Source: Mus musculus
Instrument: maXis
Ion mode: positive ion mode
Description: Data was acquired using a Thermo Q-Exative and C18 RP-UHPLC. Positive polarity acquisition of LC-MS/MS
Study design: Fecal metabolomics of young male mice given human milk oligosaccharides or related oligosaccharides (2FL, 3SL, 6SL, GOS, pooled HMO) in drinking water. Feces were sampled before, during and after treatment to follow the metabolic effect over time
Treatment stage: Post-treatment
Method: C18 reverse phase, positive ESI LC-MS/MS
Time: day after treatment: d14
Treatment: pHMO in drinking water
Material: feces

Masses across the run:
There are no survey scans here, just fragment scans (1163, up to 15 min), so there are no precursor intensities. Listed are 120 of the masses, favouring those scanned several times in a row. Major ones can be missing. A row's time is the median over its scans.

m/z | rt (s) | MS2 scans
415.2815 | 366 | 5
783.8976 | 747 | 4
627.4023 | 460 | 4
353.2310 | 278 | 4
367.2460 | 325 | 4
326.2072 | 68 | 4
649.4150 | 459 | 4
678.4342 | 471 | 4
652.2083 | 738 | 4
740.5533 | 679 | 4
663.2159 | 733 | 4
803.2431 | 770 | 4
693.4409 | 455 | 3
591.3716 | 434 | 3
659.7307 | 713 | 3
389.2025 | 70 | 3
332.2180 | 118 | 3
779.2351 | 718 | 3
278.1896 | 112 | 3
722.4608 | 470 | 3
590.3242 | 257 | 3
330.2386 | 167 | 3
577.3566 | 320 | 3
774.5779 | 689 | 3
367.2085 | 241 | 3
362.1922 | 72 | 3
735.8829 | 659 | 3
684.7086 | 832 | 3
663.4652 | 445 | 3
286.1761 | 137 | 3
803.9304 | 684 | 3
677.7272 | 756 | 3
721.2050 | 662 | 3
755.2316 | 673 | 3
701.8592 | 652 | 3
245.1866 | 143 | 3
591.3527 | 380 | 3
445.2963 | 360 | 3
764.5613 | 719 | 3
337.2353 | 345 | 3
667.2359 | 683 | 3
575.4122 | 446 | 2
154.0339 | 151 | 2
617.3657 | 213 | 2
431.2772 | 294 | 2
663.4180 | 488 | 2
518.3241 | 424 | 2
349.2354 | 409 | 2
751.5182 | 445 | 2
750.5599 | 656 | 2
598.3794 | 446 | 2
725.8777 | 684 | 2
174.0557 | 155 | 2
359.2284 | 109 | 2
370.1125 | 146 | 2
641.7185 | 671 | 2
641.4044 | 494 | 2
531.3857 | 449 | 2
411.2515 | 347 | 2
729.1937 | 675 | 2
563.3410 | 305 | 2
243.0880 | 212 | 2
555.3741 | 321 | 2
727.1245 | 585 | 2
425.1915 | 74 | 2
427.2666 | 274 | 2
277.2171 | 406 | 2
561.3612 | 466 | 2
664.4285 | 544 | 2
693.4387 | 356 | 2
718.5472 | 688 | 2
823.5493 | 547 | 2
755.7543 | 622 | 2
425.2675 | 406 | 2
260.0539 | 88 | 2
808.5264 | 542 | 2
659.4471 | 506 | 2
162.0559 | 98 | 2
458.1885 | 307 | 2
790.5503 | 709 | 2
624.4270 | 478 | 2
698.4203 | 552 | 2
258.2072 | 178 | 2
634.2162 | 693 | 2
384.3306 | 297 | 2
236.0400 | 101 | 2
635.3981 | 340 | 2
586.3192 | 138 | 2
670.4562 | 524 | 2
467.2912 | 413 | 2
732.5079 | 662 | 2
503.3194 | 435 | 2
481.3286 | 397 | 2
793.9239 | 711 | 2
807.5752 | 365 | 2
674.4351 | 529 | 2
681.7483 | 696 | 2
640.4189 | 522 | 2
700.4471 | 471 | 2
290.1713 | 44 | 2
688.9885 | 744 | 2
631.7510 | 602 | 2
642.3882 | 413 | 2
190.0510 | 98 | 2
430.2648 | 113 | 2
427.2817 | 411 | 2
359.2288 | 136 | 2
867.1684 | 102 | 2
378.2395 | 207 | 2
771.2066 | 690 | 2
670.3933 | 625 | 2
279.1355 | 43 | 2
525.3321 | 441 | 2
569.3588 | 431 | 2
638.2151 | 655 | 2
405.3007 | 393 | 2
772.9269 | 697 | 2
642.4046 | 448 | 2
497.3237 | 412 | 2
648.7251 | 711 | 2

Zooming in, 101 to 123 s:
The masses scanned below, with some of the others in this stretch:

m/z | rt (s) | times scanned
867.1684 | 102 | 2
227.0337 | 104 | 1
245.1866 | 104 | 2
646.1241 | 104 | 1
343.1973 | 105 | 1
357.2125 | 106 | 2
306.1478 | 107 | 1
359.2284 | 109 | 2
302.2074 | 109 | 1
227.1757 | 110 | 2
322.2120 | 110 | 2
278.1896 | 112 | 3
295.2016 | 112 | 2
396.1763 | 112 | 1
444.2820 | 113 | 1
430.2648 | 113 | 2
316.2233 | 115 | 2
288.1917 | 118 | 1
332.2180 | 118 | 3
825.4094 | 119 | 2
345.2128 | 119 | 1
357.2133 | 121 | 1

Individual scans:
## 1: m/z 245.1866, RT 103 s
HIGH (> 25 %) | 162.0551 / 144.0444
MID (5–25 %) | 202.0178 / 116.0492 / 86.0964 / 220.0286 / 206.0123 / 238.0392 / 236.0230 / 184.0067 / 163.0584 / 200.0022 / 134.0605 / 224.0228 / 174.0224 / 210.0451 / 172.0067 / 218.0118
Small ions: 86.0964 C5H12N+.

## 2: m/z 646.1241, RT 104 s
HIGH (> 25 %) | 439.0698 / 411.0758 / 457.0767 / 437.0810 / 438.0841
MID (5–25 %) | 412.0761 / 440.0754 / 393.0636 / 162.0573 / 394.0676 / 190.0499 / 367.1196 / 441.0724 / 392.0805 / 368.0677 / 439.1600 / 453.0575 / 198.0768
Formula candidates: C29H28NO14S+ 0.19.

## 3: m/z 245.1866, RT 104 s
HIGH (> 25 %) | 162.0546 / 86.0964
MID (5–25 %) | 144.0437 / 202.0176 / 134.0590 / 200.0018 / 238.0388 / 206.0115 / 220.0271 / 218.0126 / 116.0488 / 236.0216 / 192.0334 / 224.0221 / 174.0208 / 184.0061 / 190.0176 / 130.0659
Small ions: 86.0964 C5H12N+.

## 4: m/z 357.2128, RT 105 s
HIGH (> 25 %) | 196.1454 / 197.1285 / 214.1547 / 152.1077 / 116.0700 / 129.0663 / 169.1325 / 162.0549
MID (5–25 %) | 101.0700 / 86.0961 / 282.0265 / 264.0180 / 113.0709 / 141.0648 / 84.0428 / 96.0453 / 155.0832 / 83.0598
Ion formula probably C16H29N4O5+. Estimated probability 0.79.
Peaks:
m/z 214.1547 C10H20N3O2+
m/z 197.1285 C10H17N2O2+
m/z 196.1454 C10H18N3O+
m/z 169.1325 C9H17N2O+
m/z 162.0549 C9H8NO2+
m/z 152.1077 C9H14NO+
m/z 141.0648 C6H9N2O2+
m/z 129.0663 C5H9N2O2+
m/z 116.0700 C5H10NO2+
m/z 113.0709 C5H9N2O+
m/z 101.0700 C4H9N2O+
m/z 96.0453 C5H6NO+
m/z 86.0961 C5H12N+
m/z 83.0598 C4H7N2+
Chance of each structure for C16H28N4O5 [M+H]+:
Gln-Leu-Pro, CC(C)CC(NC(=O)C(N)CCC(N)=O)C(=O)N1CCCC1C(=O)O 15%
Gln-Ile-Pro, CCC(C)C(NC(=O)C(N)CCC(N)=O)C(=O)N1CCCC1C(=O)O 12%
Ile-Gln-Pro, CCC(C)C(N)C(=O)NC(CCC(N)=O)C(=O)N1CCCC1C(=O)O 7%
Leu-Gln-Pro, CC(C)CC(N)C(=O)NC(CCC(N)=O)C(=O)N1CCCC1C(=O)O 7%
other 59%

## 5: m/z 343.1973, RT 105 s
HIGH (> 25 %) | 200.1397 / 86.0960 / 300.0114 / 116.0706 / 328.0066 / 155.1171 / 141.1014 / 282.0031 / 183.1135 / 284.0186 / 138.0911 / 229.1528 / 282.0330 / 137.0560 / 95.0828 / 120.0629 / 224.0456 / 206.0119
Small ions: 116.0706 C5H10NO2+, 86.0960 C5H12N+.

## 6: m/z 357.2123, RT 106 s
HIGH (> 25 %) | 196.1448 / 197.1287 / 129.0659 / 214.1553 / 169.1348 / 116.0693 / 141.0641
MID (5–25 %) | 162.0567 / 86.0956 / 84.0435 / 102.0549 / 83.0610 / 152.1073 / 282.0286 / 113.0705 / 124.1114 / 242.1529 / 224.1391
C16H29N4O5+; most likely C16H28N4O5 as [M+H]+. No structure assigned. Estimated probability 0.93. Likely class: Carboxylic acids and derivatives.
Peaks:
m/z 224.1391 C11H18N3O2+
m/z 214.1553 C10H20N3O2+
m/z 197.1287 C10H17N2O2+
m/z 196.1448 C10H18N3O+
m/z 169.1348 C9H17N2O+
m/z 152.1073 C9H14NO+
m/z 129.0659 C5H9N2O2+
m/z 124.1114 C8H14N+
m/z 113.0705 C5H9N2O+
m/z 102.0549 C4H8NO2+
m/z 86.0956 C5H12N+
m/z 84.0435 C4H6NO+
m/z 83.0610 C4H7N2+
Chance of each structure for C16H28N4O5 [M+H]+:
Gln-Leu-Pro, CC(C)CC(NC(=O)C(N)CCC(N)=O)C(=O)N1CCCC1C(=O)O 46%
Gln-Ile-Pro, CCC(C)C(NC(=O)C(N)CCC(N)=O)C(=O)N1CCCC1C(=O)O 12%
other 42%

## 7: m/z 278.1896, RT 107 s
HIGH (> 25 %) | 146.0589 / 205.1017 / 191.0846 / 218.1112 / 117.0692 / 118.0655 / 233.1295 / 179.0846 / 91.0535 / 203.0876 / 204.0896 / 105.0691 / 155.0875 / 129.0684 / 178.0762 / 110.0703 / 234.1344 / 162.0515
The ion is C20H24N+. Some main peaks are unassigned, so the spectrum may be mixed.

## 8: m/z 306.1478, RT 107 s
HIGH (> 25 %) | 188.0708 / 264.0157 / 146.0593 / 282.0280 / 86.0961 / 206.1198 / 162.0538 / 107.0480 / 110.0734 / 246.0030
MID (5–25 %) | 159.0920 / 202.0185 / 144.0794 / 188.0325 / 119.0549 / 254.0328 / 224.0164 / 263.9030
Small ions: 86.0961 C5H12N+.

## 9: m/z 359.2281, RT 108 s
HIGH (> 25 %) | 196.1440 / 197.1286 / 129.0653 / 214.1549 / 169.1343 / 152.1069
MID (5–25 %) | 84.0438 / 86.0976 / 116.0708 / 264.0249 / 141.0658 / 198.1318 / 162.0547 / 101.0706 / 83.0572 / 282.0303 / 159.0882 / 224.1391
C16H31N4O5+; most likely C16H30N4O5 as [M+H]+. No structure assigned. Estimated probability 0.91.
Peaks:
m/z 224.1391 C11H18N3O2+
m/z 214.1549 C10H20N3O2+
m/z 197.1286 C10H17N2O2+
m/z 196.1440 C10H18N3O+
m/z 169.1343 C9H17N2O+
m/z 162.0547 C9H8NO2+
m/z 159.0882 C5H11N4O2+
m/z 152.1069 C9H14NO+
m/z 141.0658 C6H9N2O2+
m/z 129.0653 C5H9N2O2+
m/z 116.0708 C5H10NO2+
m/z 101.0706 C4H9N2O+
m/z 86.0976 C5H12N+
m/z 84.0438 C4H6NO+
Chance of each structure for C16H30N4O5 [M+H]+:
Gln-Leu-Val, CC(C)CC(NC(=O)C(N)CCC(N)=O)C(=O)NC(C(=O)O)C(C)C 14%
Gln-Ile-Val, CCC(C)C(NC(=O)C(N)CCC(N)=O)C(=O)NC(C(=O)O)C(C)C 4%
other 82%

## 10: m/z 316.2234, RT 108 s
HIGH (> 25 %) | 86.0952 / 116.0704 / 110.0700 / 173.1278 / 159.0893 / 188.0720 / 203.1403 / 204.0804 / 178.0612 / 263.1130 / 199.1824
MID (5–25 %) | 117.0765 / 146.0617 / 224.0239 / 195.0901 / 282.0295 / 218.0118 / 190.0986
Ion formula probably C15H30N3O4+. This spectrum alone may not be enough to confirm it. Some main peaks are unassigned, so the spectrum may be mixed.

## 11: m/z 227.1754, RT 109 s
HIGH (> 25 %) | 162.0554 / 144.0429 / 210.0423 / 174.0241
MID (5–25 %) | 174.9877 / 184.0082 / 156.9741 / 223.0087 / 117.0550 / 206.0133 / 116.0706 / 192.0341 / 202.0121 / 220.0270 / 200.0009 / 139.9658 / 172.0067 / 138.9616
Ion formula probably C12H23N2O2+. Some main peaks are unassigned, so the spectrum may be mixed.

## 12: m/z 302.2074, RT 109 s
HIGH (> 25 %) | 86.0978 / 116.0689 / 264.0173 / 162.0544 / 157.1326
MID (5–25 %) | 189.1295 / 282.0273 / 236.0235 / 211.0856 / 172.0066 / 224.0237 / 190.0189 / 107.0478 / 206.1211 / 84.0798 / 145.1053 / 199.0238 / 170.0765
Ion formula probably C14H28N3O4+. This spectrum alone may not be enough to confirm it. Some main peaks are unassigned, so the spectrum may be mixed.

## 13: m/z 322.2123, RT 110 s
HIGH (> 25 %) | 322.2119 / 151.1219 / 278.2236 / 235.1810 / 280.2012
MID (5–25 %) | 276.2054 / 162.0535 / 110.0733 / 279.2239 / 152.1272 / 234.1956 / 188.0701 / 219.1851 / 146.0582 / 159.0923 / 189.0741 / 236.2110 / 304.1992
Ion formula probably C17H28N3O3+. This scan alone may not settle the call. Estimated probability 0.76.
Peaks:
m/z 322.2119 C17H28N3O3+ (precursor)
m/z 280.2012 C15H26N3O2+ (loss of C2H2O)
m/z 278.2236 C16H28N3O+ (loss of CO2)
m/z 276.2054 C16H26N3O+ (loss of CH2O2)
m/z 236.2110 C14H26N3+ (loss of C3H2O3)
m/z 235.1810 C14H23N2O+ (loss of C3H5NO2)
m/z 234.1956 C14H24N3+ (loss of C3H4O3)
m/z 219.1851 C14H23N2+
m/z 159.0923 C10H11N2+
m/z 151.1219 C9H15N2+
Chance of each structure for C17H27N3O3 [M+H]+:
CC(=O)NC(CCCCNCCCCc1cccnc1)C(=O)O (in silico) 12%
other 88%

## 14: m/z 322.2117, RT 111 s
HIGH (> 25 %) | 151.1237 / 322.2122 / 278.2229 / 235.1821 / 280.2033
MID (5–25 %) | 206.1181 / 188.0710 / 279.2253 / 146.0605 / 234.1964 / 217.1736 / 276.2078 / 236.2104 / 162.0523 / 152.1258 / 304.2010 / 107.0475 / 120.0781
Ion formula probably C17H28N3O3+. Estimated probability 0.77.
Peaks:
m/z 322.2122 C17H28N3O3+ (precursor)
m/z 304.2010 C17H26N3O2+ (loss of H2O)
m/z 278.2229 C16H28N3O+ (loss of CO2)
m/z 276.2078 C16H26N3O+ (loss of CH2O2)
m/z 236.2104 C14H26N3+ (loss of C3H2O3)
m/z 235.1821 C14H23N2O+ (loss of C3H5NO2)
m/z 234.1964 C14H24N3+ (loss of C3H4O3)
m/z 206.1181 C12H16NO2+
m/z 151.1237 C9H15N2+
m/z 146.0605 C9H8NO+
Chance of each structure for C17H27N3O3 [M+H]+:
CC(=O)NC(CCCCNCCCCc1cccnc1)C(=O)O (in silico) 16%
other 84%

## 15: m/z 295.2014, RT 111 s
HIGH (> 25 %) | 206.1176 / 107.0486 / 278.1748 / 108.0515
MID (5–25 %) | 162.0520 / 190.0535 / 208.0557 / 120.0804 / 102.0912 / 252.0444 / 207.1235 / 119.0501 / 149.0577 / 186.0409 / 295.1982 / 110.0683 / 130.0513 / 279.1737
C16H27N2O3+; most likely C16H26N2O3 as [M+H]+. No structure assigned. Estimated probability 0.83.
Peaks:
m/z 295.1982 C16H27N2O3+ (precursor)
m/z 278.1748 C16H24NO3+ (loss of NH3)
m/z 206.1176 C12H16NO2+ (loss of C4H11NO)
m/z 120.0804 C8H10N+
m/z 119.0501 C8H7O+
m/z 107.0486 C7H7O+
m/z 102.0912 C5H12NO+

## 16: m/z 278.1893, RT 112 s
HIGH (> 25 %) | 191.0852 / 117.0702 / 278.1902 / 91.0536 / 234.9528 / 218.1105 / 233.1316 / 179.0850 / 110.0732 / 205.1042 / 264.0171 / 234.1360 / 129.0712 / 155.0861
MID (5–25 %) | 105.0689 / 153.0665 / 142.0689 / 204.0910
The ion is C20H24N+. Some main peaks are unassigned, so the spectrum may be mixed.

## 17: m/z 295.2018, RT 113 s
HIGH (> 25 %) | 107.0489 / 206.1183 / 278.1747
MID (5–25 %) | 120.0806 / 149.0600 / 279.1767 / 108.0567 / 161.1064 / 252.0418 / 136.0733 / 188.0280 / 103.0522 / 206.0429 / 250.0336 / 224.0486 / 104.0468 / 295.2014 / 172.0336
C16H27N2O3+; most likely C16H26N2O3 as [M+H]+. No structure assigned. Estimated probability 0.84.
Peaks:
m/z 295.2014 C16H27N2O3+ (precursor)
m/z 278.1747 C16H24NO3+ (loss of NH3)
m/z 206.1183 C12H16NO2+ (loss of C4H11NO)
m/z 161.1064 C10H13N2+
m/z 149.0600 C9H9O2+
m/z 120.0806 C8H10N+
m/z 107.0489 C7H7O+

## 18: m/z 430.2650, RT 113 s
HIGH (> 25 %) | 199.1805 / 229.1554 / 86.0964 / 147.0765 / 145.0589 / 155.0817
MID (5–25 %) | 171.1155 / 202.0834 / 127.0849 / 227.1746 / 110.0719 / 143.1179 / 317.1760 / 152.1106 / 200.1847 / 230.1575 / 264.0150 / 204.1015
Small ions: 86.0964 C5H12N+.

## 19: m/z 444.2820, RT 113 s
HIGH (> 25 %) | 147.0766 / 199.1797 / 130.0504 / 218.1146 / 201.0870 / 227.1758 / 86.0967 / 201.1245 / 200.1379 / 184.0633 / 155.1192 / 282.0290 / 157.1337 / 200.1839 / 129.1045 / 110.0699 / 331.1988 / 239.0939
Small ions: 130.0504 C5H8NO3+, 86.0967 C5H12N+.

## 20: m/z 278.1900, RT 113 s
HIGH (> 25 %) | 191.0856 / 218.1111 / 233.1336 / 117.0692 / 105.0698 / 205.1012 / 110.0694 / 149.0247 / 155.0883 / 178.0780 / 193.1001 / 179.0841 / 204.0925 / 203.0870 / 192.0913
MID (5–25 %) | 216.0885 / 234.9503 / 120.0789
The ion is C20H24N+.

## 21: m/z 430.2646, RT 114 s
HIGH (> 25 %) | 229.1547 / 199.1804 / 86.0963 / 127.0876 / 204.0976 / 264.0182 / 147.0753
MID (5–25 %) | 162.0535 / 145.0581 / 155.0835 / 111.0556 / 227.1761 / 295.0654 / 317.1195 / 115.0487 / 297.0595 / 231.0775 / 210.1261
Small ions: 147.0753 C5H11N2O3+, 127.0876 C6H11N2O+, 111.0556 C5H7N2O+, 86.0963 C5H12N+.

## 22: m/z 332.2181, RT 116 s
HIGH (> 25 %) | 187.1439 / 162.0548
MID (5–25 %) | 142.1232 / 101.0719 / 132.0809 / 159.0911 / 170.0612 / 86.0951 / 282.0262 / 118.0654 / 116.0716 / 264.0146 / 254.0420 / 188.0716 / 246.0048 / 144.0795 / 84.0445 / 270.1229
Ion formula probably C15H30N3O5+. Estimated probability 0.55.
Peaks:
m/z 187.1439 C9H19N2O2+
m/z 170.0612 C11H8NO+
m/z 162.0548 C9H8NO2+
m/z 159.0911 C10H11N2+
m/z 144.0795 C10H10N+
m/z 142.1232 C8H16NO+
m/z 132.0809 C9H10N+
m/z 118.0654 C8H8N+
m/z 116.0716 C5H10NO2+
m/z 101.0719 C4H9N2O+
m/z 86.0951 C5H12N+
m/z 84.0445 C4H6NO+

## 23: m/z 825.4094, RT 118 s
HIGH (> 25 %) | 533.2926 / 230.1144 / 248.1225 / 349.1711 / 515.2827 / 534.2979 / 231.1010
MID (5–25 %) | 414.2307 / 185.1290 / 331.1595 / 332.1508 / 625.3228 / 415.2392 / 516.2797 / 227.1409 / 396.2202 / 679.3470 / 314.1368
Losses from the precursor: C6H10O4 to 679.3470.

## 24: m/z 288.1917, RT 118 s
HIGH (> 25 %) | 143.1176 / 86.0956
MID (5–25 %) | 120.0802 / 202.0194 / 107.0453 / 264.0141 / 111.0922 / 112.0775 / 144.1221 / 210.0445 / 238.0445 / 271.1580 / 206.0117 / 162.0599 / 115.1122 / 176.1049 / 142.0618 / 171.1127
Ion formula probably C13H26N3O4+. Estimated probability 0.53.
Peaks:
m/z 171.1127 C8H15N2O2+
m/z 143.1176 C7H15N2O+
m/z 142.0618 C5H8N3O2+
m/z 120.0802 C8H10N+
m/z 115.1122 C7H15O+
m/z 111.0922 C6H11N2+
m/z 107.0453 C2H7N2O3+
m/z 86.0956 C5H12N+
Chance of each structure for C13H25N3O4 [M+H]+:
Gly-Leu-Val, CC(C)CC(NC(=O)CN)C(=O)NC(C(=O)O)C(C)C 15%
Gly-Ile-Val, CCC(C)C(NC(=O)CN)C(=O)NC(C(=O)O)C(C)C 11%
other 74%

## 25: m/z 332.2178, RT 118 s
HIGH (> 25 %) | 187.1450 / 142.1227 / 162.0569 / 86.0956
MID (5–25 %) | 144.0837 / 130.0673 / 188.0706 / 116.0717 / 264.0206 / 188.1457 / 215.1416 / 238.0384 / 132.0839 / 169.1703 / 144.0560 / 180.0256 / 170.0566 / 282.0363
Ion formula probably C15H30N3O5+. Estimated probability 0.70.
Peaks:
m/z 187.1450 C9H19N2O2+
m/z 170.0566 C6H8N3O3+
m/z 169.1703 C10H21N2+
m/z 144.0560 C8H6N3+
m/z 142.1227 C8H16NO+
m/z 116.0717 C5H10NO2+
m/z 86.0956 C5H12N+
Chance of each structure for C15H29N3O5 [M+H]+:
Marimastat, CNC(=O)C(NC(=O)C(CC(C)C)C(O)C(=O)NO)C(C)(C)C 7%
Thr-Ile-Val, CCC(C)C(NC(=O)C(N)C(C)O)C(=O)NC(C(=O)O)C(C)C 3%
Val-Leu-Thr, CC(C)CC(NC(=O)C(N)C(C)C)C(=O)NC(C(=O)O)C(C)O 3%
Thr-Leu-Val, CC(C)CC(NC(=O)C(N)C(C)O)C(=O)NC(C(=O)O)C(C)C 3%
other 84%

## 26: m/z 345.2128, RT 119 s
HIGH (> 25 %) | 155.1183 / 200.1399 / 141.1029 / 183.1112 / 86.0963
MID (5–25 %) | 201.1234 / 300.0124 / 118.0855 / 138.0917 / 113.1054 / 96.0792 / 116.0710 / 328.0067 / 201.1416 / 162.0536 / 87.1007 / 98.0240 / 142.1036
C15H29N4O5+; most likely C15H28N4O5 as [M+H]+. No structure assigned. Estimated probability 0.94.
Peaks:
m/z 201.1234 C9H17N2O3+
m/z 200.1399 C9H18N3O2+
m/z 155.1183 C8H15N2O+
m/z 141.1029 C7H13N2O+
m/z 138.0917 C8H12NO+
m/z 118.0855 C5H12NO2+
m/z 116.0710 C5H10NO2+
m/z 98.0240 C4H4NO2+
m/z 86.0963 C5H12N+
Chance of each structure for C15H28N4O5 [M+H]+:
Asn-Leu-Val, CC(C)CC(NC(=O)C(N)CC(N)=O)C(=O)NC(C(=O)O)C(C)C 15%
Asn-Ile-Val, CCC(C)C(NC(=O)C(N)CC(N)=O)C(=O)NC(C(=O)O)C(C)C 11%
other 74%

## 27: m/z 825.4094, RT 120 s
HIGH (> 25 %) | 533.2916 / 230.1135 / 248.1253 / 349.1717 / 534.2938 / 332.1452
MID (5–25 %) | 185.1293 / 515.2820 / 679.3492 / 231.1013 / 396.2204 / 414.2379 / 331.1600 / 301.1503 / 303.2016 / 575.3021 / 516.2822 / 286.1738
Losses from the precursor: C6H10O4 to 679.3492.

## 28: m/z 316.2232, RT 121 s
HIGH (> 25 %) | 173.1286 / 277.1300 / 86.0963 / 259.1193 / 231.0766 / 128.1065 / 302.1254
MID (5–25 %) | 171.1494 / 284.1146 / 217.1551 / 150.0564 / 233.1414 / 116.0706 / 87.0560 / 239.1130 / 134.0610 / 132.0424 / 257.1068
Ion formula probably C15H30N3O4+. Estimated probability 0.69.
Peaks:
m/z 217.1551 C10H21N2O3+ (loss of C5H9NO)
m/z 173.1286 C8H17N2O2+
m/z 171.1494 C9H19N2O+
m/z 134.0610 C8H8NO+
m/z 128.1065 C7H14NO+
m/z 116.0706 C5H10NO2+
m/z 87.0560 C3H7N2O+
m/z 86.0963 C5H12N+

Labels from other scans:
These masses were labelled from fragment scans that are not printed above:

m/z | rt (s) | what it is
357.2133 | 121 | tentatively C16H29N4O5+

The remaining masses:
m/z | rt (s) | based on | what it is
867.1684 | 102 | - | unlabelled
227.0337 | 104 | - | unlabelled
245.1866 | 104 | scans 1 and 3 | unlabelled
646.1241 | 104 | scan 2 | unlabelled
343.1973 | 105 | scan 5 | unlabelled
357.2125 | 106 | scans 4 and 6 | probably C16H28N4O5 [M+H]+
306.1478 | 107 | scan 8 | unlabelled
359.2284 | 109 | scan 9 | probably C16H30N4O5 [M+H]+
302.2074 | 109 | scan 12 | tentatively C14H28N3O4+ (the spectrum may be mixed)
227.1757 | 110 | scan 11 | tentatively C12H23N2O2+ (the spectrum may be mixed)
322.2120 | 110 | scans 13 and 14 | tentatively C17H28N3O3+
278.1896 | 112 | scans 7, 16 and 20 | probably C20H24N+ (the spectrum may be mixed)
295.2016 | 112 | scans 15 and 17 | probably C16H26N2O3 [M+H]+
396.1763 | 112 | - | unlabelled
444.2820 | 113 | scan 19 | unlabelled
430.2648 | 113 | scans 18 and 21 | unlabelled
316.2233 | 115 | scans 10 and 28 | tentatively C15H30N3O4+ (the spectrum may be mixed)
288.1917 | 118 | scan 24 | tentatively C13H26N3O4+
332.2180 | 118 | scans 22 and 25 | tentatively C15H30N3O5+
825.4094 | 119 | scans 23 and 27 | unlabelled
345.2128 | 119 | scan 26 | probably C15H28N4O5 [M+H]+